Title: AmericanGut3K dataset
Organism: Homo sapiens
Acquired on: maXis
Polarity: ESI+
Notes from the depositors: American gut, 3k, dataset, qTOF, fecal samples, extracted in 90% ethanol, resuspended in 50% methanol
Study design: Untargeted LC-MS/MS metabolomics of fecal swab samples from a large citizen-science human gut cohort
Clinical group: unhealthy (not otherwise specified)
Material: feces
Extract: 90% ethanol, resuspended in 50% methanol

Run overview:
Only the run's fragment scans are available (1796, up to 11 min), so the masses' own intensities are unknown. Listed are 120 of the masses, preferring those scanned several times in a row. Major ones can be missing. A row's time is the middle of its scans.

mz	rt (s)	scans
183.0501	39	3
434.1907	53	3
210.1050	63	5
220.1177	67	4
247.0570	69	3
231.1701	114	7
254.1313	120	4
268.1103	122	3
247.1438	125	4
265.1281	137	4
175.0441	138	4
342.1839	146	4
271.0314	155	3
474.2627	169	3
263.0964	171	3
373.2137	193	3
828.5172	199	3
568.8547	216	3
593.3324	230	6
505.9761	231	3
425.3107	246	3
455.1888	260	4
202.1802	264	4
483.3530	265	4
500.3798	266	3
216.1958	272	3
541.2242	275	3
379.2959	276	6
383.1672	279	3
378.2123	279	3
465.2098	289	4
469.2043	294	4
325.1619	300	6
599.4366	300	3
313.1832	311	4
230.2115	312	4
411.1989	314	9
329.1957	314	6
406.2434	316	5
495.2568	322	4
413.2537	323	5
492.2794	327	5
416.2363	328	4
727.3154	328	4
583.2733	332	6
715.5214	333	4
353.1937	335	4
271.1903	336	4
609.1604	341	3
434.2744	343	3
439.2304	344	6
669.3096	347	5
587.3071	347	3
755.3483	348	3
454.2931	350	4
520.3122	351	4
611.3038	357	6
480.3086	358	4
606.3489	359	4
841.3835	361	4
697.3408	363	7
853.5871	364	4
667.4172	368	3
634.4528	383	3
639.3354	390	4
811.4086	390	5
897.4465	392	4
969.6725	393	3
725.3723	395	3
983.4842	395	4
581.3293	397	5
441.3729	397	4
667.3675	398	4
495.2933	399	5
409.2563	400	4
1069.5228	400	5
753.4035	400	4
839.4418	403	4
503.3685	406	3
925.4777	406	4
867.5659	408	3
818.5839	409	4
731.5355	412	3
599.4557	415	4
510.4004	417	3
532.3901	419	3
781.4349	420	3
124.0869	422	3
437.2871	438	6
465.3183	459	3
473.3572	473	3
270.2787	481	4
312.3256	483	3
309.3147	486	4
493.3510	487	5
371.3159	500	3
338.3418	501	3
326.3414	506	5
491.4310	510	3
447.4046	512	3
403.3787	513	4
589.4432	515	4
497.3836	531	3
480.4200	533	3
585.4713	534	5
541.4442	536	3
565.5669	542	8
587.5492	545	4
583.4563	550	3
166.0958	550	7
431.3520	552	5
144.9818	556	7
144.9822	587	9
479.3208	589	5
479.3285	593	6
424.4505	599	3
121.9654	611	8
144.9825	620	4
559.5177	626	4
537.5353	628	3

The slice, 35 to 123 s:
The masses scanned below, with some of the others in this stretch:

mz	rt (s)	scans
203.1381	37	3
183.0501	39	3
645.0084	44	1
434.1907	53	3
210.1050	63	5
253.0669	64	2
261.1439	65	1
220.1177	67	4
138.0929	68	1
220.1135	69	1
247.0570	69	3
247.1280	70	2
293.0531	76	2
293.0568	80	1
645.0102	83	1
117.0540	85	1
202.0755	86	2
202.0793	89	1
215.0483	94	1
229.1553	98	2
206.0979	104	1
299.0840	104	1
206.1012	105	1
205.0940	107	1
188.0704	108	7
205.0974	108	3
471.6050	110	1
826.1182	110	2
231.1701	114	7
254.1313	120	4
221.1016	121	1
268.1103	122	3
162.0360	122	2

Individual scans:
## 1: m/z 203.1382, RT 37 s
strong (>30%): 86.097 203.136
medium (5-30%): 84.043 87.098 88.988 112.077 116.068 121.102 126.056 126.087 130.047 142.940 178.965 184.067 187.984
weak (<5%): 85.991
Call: Composition C9H19N2O3+; not identified further. This scan alone may not settle the call.

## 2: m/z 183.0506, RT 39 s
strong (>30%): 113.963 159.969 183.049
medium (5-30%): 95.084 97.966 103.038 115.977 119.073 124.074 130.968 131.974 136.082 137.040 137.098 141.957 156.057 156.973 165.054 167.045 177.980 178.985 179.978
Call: Likely inorganic or metal-containing ion. Estimated probability 0.80.

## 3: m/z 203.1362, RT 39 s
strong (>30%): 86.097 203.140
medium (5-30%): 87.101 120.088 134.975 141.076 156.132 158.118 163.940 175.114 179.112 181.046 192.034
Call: Unassigned.

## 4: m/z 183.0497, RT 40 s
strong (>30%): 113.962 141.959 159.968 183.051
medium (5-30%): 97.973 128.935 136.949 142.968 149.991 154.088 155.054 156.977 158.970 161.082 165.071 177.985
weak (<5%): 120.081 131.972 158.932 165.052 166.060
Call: Likely inorganic or metal-containing ion. Estimated probability 0.80.

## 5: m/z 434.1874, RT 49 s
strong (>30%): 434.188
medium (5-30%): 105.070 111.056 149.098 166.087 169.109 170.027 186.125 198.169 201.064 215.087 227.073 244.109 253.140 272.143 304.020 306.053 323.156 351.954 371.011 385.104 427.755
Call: Tentative composition C23H29N3NaO2S+. This scan alone may not settle the call. Estimated probability 0.71.
Peak assignments: m/z 105.070 C8H9+ | m/z 111.056 C5H7N2O+ | m/z 149.098 C7H17OS+ | m/z 170.027 C7H8NO2S+ | m/z 186.125 C11H17NNa+ | m/z 215.087 C12H16NaS+ | m/z 434.188 C23H29N3NaO2S+ (precursor)

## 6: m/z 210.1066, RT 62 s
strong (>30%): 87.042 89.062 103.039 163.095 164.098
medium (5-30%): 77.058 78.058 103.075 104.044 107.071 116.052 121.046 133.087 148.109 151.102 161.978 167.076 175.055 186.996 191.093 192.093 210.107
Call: Fragments with one fitting formula: 103.039 C4H7O3+.

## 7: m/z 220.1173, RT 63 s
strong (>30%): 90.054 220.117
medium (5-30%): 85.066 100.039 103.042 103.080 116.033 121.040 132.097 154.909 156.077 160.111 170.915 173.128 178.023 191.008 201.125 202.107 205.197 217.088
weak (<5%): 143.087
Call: Composition C9H18NO5+; not identified further. This scan alone may not settle the call.

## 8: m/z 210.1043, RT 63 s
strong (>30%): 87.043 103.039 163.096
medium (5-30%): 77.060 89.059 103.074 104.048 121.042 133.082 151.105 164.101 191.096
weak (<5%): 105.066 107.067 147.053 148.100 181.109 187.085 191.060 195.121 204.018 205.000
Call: Unassigned.

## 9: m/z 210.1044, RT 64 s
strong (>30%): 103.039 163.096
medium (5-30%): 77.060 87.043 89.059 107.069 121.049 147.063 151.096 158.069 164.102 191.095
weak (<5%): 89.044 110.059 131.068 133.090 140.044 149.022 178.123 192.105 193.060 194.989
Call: Not annotated.

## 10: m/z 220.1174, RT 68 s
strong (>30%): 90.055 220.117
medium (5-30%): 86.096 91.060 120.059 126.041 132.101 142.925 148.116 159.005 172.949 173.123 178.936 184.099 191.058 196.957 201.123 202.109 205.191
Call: Ion C9H18NO5+, likely [M+H]+ of C9H17NO5; structure open.

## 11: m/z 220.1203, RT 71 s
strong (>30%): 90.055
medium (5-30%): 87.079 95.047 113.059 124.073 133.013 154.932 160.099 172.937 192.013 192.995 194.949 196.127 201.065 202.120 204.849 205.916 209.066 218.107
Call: Precursor loses C2H4O2 to 160.099.

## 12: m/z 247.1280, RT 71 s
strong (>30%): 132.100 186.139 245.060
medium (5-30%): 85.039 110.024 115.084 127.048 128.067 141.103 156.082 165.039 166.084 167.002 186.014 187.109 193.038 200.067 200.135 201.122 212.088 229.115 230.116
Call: Composition C10H19N2O5+; not identified further. This scan alone may not settle the call.

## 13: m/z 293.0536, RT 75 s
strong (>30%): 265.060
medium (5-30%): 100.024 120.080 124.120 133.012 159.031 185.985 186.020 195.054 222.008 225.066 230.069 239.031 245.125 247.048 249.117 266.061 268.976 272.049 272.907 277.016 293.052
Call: Tentative composition C16H9N2O4+. This scan alone may not settle the call. Estimated probability 0.52.
Peak assignments: m/z 159.031 C9H5NO2+• | m/z 195.054 C12H7N2O+ (C4H2O3 lost) | m/z 265.060 C15H9N2O3+ (CO lost) | m/z 293.052 C16H9N2O4+ (precursor)

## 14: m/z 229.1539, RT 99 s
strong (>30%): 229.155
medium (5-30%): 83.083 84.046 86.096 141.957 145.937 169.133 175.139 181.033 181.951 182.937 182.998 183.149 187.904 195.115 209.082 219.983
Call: Composition C11H21N2O3+; not identified further. This scan alone may not settle the call.

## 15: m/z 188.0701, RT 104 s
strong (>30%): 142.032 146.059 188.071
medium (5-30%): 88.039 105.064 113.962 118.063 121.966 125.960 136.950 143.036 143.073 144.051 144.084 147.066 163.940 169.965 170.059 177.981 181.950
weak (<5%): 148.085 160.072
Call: Composition C11H10NO2+; not identified further.

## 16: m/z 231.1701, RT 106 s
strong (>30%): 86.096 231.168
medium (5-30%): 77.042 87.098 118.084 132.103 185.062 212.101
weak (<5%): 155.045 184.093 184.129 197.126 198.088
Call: Ion C11H23N2O3+, likely [M+H]+ of C11H22N2O3; structure open. This scan alone may not settle the call. Estimated probability 0.93.
Peak assignments: m/z 86.096 C5H12N+ | m/z 231.168 C11H23N2O3+ (precursor)

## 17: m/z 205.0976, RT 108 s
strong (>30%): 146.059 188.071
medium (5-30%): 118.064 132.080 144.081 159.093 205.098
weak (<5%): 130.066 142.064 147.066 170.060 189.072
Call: Tryptophan, C11H12N2O2, [M+H]+, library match (level 2). SMILES c1ccc2[nH]cc(CC(N)C(=O)O)c2c1 The isomer O=C(O)CNCc1c[nH]c2ccccc12 fits about as well.
Peak assignments: m/z 118.064 C8H8N+ (C3H5NO2 lost) | m/z 132.080 C9H10N+ (C2H3NO2 lost) | m/z 144.081 C10H10N+ (CH3NO2 lost) | m/z 146.059 C9H8NO+ (C2H5NO lost) | m/z 170.060 C11H8NO+ (H2O + NH3 lost) | m/z 188.071 C11H10NO2+ (NH3 lost) | m/z 205.098 C11H13N2O2+ (precursor)

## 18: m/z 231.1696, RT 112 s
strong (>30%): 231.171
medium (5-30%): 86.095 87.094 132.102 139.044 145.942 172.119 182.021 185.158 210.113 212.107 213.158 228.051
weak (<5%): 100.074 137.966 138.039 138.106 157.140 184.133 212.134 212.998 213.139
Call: Tentative composition C11H23N2O3+.

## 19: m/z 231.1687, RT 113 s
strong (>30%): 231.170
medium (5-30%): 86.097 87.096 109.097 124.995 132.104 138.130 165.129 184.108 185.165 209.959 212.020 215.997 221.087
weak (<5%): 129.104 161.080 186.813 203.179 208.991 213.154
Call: Composition C11H23N2O3+; not identified further. This scan alone may not settle the call.

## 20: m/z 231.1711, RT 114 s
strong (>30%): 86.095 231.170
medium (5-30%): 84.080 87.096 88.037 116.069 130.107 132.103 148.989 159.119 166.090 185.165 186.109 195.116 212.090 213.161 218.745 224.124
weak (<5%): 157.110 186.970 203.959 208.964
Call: Ion C11H23N2O3+, likely [M+H]+ of C11H22N2O3; structure open.

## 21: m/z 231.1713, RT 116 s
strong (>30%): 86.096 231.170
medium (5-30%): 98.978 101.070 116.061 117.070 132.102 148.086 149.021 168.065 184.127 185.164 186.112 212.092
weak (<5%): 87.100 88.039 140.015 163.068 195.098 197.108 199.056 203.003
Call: Ion C11H23N2O3+, likely [M+H]+ of C11H22N2O3; structure open. Estimated probability 0.85. Likely class: Carboxylic acids and derivatives.
Peak assignments: m/z 86.096 C5H12N+ | m/z 88.039 C3H6NO2+ | m/z 101.070 C4H9N2O+ | m/z 117.070 C9H9+ | m/z 132.102 C6H14NO2+ (C5H9NO lost) | m/z 185.164 C10H21N2O+ (CH2O2 lost) | m/z 186.112 C9H16NO3+ (C2H7N lost) | m/z 231.170 C11H23N2O3+ (precursor)

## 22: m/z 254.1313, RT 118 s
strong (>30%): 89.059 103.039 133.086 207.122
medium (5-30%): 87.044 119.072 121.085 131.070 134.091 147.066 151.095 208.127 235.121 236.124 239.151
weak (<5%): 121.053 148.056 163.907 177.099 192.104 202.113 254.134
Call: Not annotated.

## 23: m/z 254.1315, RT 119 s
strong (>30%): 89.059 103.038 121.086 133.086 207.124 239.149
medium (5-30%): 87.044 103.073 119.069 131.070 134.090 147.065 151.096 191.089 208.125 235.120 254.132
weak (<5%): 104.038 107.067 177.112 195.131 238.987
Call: Not annotated.

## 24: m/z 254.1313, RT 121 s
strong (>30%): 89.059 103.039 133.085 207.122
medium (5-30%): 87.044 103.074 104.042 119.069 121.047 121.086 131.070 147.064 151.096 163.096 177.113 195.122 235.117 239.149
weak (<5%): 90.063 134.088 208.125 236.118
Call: Unassigned.

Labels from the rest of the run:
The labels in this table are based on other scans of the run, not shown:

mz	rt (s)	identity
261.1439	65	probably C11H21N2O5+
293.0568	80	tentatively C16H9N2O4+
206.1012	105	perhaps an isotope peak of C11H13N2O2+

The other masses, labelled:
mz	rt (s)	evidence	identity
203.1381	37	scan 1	probably C9H19N2O3+
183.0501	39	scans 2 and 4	probably an inorganic or metal-containing ion
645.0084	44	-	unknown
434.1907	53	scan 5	tentatively C23H29N3NaO2S+
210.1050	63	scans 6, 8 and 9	unknown
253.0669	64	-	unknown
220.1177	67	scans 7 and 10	probably C9H17NO5 [M+H]+
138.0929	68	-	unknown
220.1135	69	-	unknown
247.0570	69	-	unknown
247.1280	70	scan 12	probably C10H19N2O5+
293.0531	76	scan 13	tentatively C16H9N2O4+
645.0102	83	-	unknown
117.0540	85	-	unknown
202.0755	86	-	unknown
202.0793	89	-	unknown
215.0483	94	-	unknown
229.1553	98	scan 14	probably C11H21N2O3+
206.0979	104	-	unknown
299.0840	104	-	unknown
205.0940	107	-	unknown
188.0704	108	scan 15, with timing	probably [M+H-NH3]+ of the molecule that gives 205.0974 (putatively Tryptophan or an isomer)
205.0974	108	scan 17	putatively Tryptophan or an isomer, C11H12N2O2 [M+H]+
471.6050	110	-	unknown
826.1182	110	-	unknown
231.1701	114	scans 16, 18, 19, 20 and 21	probably C11H22N2O3 [M+H]+
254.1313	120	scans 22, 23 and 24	unknown
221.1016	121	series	likely an ethoxylated polymer, in a series with steps of C2H4O
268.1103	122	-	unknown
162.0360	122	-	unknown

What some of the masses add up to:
- At 108 s, 2 masses probably come from one molecule, putatively Tryptophan or an isomer (C11H12N2O2): 205.0974 [M+H]+ and 188.0704 [M+H-NH3]+.